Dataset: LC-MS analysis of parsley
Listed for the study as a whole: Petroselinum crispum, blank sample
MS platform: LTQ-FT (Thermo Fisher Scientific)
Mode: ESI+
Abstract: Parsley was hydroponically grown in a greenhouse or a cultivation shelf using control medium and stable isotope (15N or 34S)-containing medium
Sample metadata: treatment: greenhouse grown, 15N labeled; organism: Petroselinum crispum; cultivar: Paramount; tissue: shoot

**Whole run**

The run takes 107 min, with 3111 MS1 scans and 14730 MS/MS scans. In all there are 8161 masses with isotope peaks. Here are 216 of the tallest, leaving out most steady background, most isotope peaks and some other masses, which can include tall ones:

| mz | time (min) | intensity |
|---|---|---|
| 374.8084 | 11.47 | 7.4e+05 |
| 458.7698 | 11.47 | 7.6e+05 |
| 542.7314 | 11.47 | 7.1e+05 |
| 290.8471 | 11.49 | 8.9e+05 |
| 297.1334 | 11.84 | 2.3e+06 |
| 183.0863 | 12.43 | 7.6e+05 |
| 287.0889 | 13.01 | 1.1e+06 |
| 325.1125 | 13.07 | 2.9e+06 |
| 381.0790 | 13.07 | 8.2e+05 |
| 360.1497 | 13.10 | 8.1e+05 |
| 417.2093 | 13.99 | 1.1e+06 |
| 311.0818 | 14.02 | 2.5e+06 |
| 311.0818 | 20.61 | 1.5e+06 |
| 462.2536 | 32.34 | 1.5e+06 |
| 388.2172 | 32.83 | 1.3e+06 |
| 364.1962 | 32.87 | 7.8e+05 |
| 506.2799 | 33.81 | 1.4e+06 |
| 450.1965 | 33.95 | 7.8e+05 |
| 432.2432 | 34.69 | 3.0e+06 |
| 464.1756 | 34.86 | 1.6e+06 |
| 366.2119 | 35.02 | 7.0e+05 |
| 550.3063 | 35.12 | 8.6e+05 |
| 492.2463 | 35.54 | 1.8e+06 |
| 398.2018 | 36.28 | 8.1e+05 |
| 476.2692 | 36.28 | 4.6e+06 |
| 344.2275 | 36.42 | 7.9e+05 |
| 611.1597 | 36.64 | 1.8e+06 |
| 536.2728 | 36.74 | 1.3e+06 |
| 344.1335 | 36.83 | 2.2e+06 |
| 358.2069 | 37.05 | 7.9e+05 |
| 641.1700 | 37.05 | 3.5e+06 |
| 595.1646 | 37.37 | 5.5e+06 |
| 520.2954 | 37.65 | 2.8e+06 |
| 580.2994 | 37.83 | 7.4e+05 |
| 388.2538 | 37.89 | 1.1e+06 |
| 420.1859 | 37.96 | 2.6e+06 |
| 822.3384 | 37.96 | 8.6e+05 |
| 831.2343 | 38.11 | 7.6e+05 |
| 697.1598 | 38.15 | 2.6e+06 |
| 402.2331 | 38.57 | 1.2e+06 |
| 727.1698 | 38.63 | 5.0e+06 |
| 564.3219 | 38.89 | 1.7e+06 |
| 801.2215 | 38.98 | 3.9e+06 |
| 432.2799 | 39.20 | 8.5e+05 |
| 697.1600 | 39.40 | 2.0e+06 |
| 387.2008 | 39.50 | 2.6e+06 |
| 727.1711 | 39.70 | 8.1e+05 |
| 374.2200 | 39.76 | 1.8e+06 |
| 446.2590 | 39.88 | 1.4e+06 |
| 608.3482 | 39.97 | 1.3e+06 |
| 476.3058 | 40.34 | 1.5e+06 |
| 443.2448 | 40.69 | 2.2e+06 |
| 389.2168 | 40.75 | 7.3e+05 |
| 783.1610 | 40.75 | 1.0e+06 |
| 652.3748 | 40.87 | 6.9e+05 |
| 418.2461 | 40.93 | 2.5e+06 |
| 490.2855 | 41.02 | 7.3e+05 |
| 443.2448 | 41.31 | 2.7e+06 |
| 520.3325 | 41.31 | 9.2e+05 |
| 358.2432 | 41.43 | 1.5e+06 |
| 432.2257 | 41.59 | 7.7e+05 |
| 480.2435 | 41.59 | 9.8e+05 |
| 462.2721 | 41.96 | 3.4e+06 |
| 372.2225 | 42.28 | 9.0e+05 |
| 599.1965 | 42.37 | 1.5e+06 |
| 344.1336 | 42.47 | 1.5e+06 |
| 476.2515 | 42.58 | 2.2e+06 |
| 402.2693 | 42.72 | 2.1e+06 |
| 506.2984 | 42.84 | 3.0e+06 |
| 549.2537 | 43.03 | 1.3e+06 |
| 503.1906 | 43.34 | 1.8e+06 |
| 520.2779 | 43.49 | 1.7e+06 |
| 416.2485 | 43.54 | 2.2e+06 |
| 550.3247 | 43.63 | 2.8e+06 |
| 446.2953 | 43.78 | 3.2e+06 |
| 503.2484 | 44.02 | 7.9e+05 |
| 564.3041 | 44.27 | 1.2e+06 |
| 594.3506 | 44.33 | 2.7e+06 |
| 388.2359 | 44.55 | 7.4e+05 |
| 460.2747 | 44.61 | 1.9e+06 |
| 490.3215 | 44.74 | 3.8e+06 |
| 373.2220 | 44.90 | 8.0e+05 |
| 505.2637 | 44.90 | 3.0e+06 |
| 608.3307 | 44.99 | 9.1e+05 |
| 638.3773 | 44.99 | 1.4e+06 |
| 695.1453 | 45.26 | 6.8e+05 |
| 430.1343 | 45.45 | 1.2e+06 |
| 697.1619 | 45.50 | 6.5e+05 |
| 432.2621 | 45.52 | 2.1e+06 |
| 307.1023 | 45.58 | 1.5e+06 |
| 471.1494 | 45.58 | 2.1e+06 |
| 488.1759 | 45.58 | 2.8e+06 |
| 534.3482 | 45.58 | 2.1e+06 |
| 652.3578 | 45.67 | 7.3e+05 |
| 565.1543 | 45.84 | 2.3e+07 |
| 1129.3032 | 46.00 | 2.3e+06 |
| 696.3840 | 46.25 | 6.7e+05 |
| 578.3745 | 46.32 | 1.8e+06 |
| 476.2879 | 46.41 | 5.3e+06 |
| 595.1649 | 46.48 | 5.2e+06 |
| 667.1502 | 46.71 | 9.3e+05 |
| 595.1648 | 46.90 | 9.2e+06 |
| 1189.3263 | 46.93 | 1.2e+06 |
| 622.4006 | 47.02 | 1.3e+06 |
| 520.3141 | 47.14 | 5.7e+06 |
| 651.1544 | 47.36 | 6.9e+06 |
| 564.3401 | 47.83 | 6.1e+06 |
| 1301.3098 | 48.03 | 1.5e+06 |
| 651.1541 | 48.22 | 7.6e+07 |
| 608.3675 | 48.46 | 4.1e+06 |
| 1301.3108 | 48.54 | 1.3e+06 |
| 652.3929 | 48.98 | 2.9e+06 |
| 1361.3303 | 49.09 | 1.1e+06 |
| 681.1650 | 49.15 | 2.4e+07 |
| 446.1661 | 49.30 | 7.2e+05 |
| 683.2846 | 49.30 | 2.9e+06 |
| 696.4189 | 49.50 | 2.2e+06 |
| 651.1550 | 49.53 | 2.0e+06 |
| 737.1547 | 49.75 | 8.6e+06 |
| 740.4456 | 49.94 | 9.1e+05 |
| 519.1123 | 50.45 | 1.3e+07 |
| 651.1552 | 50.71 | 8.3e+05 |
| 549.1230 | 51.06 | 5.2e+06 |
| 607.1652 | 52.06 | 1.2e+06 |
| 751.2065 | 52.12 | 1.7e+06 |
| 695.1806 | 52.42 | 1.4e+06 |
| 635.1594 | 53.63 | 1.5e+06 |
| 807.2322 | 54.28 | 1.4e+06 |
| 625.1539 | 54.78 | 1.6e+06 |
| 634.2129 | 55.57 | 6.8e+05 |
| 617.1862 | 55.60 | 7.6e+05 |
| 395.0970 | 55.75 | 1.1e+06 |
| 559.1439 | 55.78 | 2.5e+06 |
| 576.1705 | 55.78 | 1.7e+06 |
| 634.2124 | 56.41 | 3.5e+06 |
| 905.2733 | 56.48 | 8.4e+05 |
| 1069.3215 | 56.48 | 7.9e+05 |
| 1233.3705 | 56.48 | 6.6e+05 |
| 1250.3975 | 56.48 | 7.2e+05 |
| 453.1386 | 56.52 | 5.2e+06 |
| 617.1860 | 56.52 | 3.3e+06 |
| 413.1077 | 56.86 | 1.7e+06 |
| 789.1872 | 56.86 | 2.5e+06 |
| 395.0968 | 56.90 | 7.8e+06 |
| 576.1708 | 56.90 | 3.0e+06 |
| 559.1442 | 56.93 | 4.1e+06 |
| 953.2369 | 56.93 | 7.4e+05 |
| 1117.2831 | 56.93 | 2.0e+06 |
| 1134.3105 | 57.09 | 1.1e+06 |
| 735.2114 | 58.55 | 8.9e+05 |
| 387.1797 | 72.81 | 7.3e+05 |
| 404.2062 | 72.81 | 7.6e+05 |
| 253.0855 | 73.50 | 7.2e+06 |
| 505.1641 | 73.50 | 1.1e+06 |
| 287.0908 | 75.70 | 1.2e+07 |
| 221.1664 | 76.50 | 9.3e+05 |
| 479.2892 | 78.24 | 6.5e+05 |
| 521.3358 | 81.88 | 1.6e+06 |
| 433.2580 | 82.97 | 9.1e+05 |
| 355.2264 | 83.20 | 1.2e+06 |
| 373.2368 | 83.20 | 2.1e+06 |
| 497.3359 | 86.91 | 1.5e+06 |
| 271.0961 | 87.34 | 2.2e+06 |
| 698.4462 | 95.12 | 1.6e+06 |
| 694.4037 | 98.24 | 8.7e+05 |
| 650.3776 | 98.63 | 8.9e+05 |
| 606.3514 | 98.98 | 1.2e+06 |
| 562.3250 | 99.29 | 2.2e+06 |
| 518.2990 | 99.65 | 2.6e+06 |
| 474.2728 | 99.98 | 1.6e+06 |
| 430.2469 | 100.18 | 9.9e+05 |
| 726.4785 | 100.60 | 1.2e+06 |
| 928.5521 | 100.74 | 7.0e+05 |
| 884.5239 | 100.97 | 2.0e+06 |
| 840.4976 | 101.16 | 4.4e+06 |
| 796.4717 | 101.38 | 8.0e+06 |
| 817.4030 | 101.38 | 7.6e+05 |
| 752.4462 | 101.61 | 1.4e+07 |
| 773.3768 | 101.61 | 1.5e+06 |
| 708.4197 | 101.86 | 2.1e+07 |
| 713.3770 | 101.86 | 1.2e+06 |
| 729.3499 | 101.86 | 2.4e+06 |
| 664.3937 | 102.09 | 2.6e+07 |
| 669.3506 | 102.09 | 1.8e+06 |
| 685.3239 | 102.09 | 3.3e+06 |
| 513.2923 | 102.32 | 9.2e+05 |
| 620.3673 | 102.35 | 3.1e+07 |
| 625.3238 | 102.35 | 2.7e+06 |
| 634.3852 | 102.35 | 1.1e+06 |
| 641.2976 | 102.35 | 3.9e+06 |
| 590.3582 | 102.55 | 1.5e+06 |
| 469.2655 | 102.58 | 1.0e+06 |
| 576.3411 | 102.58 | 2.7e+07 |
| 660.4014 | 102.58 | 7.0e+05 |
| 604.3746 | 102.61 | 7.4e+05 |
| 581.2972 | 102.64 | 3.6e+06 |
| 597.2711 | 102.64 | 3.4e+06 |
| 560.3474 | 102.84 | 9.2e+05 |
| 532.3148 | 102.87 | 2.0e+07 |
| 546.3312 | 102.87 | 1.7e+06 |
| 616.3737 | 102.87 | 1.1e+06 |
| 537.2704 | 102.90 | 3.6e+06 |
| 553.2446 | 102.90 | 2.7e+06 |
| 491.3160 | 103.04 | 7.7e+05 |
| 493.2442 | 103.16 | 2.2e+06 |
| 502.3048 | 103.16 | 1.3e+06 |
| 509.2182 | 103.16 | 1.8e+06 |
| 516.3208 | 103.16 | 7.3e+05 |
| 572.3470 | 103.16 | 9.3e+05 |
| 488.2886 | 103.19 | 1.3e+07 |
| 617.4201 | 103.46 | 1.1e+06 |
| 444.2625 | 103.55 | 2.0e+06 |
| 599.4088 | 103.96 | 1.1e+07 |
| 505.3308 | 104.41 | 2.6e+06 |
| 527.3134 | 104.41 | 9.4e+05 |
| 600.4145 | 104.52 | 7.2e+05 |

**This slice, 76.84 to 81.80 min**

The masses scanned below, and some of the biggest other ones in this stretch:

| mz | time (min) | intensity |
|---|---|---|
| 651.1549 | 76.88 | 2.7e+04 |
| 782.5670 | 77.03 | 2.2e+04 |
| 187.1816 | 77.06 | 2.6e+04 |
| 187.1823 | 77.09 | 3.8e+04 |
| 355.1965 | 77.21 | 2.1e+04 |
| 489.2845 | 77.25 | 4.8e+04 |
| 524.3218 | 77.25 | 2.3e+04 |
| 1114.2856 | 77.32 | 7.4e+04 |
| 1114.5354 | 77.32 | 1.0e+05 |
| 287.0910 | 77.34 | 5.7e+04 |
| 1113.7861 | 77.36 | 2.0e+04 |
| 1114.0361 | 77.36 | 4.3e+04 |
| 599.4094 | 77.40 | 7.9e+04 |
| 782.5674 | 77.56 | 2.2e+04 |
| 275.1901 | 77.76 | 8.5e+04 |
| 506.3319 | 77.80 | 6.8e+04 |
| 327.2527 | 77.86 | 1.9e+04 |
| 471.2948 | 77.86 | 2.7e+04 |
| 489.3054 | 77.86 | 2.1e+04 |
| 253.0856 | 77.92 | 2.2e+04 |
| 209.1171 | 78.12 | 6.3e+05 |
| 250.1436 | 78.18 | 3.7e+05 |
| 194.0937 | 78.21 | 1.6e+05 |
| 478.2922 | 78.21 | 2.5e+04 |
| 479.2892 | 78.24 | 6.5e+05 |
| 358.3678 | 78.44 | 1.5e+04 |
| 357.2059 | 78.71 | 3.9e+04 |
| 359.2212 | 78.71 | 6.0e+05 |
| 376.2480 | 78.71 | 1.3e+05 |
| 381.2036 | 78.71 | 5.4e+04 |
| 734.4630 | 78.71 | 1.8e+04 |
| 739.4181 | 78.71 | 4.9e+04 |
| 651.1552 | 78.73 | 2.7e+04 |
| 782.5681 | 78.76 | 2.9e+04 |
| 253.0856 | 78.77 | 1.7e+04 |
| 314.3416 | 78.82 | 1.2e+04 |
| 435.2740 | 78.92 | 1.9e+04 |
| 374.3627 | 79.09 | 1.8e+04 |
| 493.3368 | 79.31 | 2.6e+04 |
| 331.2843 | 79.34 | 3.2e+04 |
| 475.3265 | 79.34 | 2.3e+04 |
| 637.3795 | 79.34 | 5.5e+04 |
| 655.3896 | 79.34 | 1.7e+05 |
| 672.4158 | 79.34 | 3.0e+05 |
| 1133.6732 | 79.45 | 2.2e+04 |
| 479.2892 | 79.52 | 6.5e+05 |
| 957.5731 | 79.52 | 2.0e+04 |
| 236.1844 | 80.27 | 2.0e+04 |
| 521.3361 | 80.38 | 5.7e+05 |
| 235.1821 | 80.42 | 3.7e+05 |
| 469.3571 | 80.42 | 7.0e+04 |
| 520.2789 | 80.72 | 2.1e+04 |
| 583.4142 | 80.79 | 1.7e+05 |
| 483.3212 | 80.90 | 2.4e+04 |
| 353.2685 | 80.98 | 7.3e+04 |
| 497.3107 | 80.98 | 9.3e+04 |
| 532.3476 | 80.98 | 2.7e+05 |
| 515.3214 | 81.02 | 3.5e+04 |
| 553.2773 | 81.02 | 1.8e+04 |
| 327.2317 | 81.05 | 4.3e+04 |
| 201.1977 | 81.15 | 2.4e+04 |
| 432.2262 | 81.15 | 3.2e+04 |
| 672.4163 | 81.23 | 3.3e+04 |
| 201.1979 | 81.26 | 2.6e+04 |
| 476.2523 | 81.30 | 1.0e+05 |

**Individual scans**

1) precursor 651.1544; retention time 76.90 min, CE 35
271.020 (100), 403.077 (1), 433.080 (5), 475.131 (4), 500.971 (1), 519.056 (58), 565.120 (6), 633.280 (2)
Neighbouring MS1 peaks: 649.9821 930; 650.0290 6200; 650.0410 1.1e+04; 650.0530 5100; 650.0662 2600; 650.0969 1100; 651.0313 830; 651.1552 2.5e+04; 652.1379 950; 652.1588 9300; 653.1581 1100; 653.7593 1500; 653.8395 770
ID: Formula candidates: C27H32NaO17+ 0.12.

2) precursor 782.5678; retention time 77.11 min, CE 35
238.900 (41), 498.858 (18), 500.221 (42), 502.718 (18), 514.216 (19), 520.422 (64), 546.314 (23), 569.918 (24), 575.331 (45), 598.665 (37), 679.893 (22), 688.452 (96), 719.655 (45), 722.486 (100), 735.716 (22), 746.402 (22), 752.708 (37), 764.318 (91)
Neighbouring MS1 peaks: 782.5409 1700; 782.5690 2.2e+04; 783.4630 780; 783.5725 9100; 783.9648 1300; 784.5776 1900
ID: Ion formula probably C44H81NO8P+. Some main peaks are unassigned, so the spectrum may be mixed.

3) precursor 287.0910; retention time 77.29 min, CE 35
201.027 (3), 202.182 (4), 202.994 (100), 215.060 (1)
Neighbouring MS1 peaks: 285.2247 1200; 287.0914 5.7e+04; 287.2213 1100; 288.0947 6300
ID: Ion formula probably C16H15O5+. This scan alone may not settle the call. Some main peaks are unassigned, so the spectrum may be mixed.

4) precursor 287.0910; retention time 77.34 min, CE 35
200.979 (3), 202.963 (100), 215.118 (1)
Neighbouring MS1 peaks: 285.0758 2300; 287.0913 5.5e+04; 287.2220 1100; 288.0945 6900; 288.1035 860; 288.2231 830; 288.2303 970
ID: Ion formula probably C16H15O5+. This scan alone may not settle the call. Some main peaks are unassigned, so the spectrum may be mixed.

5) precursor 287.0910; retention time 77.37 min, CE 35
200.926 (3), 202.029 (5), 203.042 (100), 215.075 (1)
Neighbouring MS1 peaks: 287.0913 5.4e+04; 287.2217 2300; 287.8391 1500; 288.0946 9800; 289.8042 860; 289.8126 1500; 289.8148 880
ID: Ion formula probably C16H15O5+. This scan alone may not settle the call. Some main peaks are unassigned, so the spectrum may be mixed.

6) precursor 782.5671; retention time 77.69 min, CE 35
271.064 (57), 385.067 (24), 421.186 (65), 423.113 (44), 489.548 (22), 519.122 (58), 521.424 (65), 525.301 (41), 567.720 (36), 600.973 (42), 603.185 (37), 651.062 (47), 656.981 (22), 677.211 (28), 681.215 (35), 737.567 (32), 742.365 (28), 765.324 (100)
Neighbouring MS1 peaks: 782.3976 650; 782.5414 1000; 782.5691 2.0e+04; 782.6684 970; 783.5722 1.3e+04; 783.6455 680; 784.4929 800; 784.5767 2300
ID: Ion formula probably C44H81NO8P+. This scan alone may not settle the call. Some main peaks are unassigned, so the spectrum may be mixed.

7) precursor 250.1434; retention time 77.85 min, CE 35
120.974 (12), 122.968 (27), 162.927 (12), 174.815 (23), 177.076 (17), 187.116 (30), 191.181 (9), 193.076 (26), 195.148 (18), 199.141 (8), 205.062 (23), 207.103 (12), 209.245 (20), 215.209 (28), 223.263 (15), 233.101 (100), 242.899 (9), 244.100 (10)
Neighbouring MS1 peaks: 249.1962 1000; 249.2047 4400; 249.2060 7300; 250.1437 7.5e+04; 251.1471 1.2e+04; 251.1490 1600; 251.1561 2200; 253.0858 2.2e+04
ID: Ion formula probably C14H20NO3+. This scan alone may not settle the call. Some main peaks are unassigned, so the spectrum may be mixed.

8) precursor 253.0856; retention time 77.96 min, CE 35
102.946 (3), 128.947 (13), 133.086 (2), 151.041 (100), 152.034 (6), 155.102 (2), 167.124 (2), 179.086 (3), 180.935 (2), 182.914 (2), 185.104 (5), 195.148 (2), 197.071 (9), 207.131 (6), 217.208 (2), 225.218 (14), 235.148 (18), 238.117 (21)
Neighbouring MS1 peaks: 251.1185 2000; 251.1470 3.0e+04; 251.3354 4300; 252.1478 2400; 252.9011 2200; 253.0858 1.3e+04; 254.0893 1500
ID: Ion formula probably C16H13O3+. This scan alone may not settle the call. Some main peaks are unassigned, so the spectrum may be mixed.

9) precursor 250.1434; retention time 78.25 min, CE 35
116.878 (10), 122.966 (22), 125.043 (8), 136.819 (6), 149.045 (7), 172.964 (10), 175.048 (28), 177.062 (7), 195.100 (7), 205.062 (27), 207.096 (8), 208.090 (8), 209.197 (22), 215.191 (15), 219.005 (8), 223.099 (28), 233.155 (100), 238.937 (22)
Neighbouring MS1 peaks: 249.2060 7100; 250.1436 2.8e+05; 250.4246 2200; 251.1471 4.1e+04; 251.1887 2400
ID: Ion formula probably C14H20NO3+. Some main peaks are unassigned, so the spectrum may be mixed.

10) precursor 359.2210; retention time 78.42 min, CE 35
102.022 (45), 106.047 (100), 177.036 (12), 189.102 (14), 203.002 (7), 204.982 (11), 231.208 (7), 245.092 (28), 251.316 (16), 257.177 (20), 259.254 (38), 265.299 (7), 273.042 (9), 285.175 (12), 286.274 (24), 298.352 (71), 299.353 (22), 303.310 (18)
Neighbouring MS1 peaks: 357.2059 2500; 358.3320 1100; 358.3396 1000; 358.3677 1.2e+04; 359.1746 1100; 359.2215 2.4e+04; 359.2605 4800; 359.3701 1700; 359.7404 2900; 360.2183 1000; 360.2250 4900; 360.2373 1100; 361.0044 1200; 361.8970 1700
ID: Ion formula probably C22H31O4+. This scan alone may not settle the call. Some main peaks are unassigned, so the spectrum may be mixed.

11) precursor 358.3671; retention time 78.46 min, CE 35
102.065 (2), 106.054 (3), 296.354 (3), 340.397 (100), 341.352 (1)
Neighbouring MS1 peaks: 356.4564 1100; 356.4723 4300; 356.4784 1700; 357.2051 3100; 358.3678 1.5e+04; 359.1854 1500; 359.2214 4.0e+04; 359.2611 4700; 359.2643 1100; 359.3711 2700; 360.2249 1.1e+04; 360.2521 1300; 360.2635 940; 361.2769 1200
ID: Ion formula probably C22H48NO2+. This scan alone may not settle the call. Some main peaks are unassigned, so the spectrum may be mixed.

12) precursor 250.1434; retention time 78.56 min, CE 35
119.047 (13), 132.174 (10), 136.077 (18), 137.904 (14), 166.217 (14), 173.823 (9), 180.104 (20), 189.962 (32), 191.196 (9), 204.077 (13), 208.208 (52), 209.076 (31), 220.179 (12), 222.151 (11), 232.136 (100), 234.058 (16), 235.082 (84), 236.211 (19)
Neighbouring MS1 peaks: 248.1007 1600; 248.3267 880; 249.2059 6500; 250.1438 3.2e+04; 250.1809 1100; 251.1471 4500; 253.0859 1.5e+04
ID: Ion formula probably C14H20NO3+. Some main peaks are unassigned, so the spectrum may be mixed.

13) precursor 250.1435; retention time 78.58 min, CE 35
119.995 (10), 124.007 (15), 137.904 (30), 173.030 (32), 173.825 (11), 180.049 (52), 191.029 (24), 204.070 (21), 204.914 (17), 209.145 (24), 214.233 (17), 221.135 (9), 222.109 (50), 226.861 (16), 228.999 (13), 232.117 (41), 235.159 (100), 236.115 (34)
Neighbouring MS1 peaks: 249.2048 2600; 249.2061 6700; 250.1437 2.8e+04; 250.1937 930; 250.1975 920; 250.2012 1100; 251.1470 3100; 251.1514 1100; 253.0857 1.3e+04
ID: Ion formula probably C14H20NO3+. This scan alone may not settle the call. Some main peaks are unassigned, so the spectrum may be mixed.

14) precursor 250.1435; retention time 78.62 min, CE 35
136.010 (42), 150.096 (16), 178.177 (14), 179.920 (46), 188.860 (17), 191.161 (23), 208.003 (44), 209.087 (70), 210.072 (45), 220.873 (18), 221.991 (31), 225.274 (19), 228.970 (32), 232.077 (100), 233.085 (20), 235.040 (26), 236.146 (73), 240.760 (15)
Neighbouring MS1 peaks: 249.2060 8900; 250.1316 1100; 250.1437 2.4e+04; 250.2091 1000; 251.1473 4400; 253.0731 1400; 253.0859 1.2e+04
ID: Ion formula probably C14H20NO3+. This scan alone may not settle the call. Some main peaks are unassigned, so the spectrum may be mixed.

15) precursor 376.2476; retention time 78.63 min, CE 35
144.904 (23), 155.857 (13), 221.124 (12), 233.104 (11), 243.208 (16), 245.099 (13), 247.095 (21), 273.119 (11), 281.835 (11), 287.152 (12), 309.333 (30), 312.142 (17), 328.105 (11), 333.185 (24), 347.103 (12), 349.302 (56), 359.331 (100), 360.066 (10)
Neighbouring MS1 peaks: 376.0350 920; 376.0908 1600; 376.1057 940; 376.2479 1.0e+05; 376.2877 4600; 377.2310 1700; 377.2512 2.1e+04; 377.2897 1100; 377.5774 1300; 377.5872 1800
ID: Ion formula probably C22H34NO4+. Some main peaks are unassigned, so the spectrum may be mixed.

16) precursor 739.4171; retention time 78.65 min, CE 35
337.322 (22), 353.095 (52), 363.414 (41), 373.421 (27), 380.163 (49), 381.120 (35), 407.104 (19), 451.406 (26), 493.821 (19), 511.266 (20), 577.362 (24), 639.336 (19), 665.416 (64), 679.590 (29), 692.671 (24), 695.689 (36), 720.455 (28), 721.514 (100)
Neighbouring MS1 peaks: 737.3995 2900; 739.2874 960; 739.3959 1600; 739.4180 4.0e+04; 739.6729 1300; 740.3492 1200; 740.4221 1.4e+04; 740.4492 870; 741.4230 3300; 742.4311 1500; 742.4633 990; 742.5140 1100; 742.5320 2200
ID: Precursor loses C2H2O3 to 665.416.

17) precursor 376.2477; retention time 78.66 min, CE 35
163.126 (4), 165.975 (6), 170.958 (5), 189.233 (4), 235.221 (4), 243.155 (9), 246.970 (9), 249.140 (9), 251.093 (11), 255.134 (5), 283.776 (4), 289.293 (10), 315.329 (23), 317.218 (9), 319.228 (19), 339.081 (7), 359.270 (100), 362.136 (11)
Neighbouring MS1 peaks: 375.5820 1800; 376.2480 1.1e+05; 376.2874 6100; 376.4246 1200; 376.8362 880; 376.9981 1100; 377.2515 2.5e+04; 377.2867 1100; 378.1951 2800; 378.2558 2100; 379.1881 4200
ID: Ion formula probably C22H34NO4+. Some main peaks are unassigned, so the spectrum may be mixed.

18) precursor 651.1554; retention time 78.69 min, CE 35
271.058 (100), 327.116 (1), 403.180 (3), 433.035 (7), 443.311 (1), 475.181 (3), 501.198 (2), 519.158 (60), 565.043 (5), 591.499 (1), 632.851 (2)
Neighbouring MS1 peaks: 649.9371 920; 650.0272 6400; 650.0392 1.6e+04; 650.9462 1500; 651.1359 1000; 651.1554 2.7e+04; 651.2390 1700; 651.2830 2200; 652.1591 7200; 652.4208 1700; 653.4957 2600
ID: Formula candidates: C40H25F2N2O3S+ 0.21.

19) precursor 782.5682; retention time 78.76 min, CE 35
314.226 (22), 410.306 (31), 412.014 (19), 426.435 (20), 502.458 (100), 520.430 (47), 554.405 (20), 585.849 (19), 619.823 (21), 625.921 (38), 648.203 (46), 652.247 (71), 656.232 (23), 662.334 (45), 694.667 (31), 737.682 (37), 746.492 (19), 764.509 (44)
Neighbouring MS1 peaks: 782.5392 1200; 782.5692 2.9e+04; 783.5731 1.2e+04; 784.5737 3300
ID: A weak lead: PC 36:4, C44H80NO8P, [M+H]+. Some main peaks are unassigned, so the spectrum may be mixed.

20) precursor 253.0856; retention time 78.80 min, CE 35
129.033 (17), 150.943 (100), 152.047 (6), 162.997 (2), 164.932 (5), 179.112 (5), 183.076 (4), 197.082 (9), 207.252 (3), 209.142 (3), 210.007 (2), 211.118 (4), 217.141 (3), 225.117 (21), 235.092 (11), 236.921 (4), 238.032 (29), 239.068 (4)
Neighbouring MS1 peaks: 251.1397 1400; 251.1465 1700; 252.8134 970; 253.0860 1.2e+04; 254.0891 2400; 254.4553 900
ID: Ion formula probably C16H13O3+. Some main peaks are unassigned, so the spectrum may be mixed.

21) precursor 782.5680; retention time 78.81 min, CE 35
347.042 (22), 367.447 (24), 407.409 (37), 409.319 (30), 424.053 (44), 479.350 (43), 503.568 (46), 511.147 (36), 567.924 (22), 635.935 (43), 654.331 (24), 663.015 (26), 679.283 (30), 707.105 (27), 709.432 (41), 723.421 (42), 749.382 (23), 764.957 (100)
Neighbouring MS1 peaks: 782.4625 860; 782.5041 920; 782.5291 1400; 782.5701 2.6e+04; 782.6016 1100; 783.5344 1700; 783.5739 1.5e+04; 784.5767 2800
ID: Ion formula probably C44H81NO8P+. Some main peaks are unassigned, so the spectrum may be mixed.

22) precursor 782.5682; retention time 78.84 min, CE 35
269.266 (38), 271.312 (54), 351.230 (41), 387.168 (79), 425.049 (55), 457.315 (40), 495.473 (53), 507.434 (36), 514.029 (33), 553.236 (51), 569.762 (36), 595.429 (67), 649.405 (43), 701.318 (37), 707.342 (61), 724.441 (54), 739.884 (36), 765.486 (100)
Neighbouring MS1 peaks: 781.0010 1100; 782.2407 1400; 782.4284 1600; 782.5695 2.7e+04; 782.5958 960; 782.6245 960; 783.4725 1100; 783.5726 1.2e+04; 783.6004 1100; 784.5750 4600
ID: Ion formula probably C44H81NO8P+. Some main peaks are unassigned, so the spectrum may be mixed.

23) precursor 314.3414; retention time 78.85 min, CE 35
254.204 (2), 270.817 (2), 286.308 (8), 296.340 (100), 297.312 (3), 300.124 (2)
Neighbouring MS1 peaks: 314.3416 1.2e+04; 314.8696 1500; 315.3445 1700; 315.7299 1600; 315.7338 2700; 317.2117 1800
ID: Ion formula probably C20H44NO+. Some main peaks are unassigned, so the spectrum may be mixed.

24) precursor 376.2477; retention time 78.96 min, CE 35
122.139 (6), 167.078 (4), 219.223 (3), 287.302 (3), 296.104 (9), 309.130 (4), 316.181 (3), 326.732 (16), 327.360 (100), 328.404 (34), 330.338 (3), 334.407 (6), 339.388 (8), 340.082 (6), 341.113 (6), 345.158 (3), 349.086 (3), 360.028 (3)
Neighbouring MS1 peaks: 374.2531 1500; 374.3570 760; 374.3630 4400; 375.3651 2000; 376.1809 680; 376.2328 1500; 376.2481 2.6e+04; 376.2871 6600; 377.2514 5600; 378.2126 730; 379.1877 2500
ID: Ion formula probably C22H34NO4+. Some main peaks are unassigned, so the spectrum may be mixed.

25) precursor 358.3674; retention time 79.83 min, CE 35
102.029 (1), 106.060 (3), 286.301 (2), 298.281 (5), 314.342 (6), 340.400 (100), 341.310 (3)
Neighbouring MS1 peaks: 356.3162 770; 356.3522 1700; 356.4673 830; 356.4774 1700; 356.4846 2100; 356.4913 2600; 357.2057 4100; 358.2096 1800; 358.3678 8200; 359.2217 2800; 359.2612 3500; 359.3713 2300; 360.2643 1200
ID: Ion formula probably C22H48NO2+. This scan alone may not settle the call. Some main peaks are unassigned, so the spectrum may be mixed.

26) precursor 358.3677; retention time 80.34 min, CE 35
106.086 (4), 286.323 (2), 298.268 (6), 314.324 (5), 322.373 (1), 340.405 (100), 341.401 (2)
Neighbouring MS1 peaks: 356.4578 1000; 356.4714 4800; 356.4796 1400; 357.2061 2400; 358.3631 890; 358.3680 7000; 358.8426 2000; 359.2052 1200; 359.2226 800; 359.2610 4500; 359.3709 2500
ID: Ion formula probably C22H48NO2+. Some main peaks are unassigned, so the spectrum may be mixed.

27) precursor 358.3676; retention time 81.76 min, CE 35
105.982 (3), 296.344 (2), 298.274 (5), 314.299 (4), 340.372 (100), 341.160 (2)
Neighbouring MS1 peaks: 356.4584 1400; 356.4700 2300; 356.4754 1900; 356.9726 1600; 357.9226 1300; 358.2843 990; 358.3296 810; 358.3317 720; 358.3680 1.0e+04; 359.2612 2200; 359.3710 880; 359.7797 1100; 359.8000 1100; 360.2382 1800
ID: Ion formula probably C22H48NO2+. Some main peaks are unassigned, so the spectrum may be mixed.

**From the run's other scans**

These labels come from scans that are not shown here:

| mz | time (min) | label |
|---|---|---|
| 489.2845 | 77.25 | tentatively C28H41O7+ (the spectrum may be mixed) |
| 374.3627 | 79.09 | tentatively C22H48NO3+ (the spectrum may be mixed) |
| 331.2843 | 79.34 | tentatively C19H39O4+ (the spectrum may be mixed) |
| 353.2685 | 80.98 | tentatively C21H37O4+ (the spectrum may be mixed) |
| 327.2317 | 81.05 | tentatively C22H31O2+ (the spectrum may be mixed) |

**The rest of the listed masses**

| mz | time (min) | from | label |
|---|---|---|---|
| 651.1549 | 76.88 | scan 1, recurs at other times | unknown (perhaps background, or a peak's tail) |
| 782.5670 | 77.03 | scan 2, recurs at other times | tentatively C44H81NO8P+ (the spectrum may be mixed) (perhaps background, or a peak's tail) |
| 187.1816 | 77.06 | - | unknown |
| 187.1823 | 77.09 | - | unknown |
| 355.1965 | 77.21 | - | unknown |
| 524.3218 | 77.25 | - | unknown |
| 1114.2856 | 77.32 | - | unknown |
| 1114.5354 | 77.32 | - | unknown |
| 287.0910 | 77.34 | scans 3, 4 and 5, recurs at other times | tentatively C16H15O5+ (the spectrum may be mixed) (perhaps background, or a peak's tail) |
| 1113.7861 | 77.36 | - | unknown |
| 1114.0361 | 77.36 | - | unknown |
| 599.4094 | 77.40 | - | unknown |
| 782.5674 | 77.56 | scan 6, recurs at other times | tentatively C44H81NO8P+ (the spectrum may be mixed) (perhaps background, or a peak's tail) |
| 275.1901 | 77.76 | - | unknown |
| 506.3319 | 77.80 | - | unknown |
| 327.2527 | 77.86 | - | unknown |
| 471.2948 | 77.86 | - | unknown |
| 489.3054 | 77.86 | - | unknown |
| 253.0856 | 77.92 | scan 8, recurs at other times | tentatively C16H13O3+ (the spectrum may be mixed) (perhaps background, or a peak's tail) |
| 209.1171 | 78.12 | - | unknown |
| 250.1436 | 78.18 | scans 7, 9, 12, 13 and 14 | tentatively C14H20NO3+ (the spectrum may be mixed) |
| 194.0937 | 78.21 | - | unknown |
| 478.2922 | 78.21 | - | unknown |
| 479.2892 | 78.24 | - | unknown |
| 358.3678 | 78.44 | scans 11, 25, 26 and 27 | tentatively C22H48NO2+ (the spectrum may be mixed) |
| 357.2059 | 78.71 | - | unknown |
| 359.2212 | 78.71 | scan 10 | tentatively C22H31O4+ (the spectrum may be mixed), which with 381.2036 and 734.4630 fits [M+H]+ of C22H30O4 |
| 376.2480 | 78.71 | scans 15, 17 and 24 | tentatively C22H34NO4+ (the spectrum may be mixed) |
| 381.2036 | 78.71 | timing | probably [M+Na]+ of the molecule that gives 359.2212 (tentatively C22H30O4) |
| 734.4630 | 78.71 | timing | probably [2M+NH4]+ of the molecule that gives 359.2212 (tentatively C22H30O4) |
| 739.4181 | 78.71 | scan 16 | unknown |
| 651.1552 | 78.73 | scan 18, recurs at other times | unknown (perhaps background, or a peak's tail) |
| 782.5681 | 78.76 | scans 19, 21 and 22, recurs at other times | tentatively PC 36:4, C44H80NO8P [M+H]+ (the spectrum may be mixed) (perhaps background, or a peak's tail) |
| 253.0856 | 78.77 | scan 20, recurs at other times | tentatively C16H13O3+ (the spectrum may be mixed) (perhaps background, or a peak's tail) |
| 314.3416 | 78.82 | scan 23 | tentatively C20H44NO+ (the spectrum may be mixed) |
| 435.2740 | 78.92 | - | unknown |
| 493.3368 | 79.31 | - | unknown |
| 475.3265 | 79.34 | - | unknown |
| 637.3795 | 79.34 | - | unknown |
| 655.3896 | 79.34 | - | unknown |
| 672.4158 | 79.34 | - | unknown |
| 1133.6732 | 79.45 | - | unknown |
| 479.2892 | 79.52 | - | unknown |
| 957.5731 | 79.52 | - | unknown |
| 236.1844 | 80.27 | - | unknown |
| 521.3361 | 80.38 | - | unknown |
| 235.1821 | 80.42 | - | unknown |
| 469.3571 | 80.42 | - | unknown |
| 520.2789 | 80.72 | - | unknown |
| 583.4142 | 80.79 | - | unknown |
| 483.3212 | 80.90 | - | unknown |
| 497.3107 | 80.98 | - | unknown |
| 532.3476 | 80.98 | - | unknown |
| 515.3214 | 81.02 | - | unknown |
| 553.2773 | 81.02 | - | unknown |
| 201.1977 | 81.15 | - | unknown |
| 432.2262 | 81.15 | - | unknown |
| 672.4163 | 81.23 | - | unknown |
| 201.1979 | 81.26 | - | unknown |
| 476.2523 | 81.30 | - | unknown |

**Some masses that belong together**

- At 78.71 min, 3 masses probably come from one molecule, C22H30O4: 359.2212 [M+H]+, 381.2036 [M+Na]+ and 734.4630 [2M+NH4]+.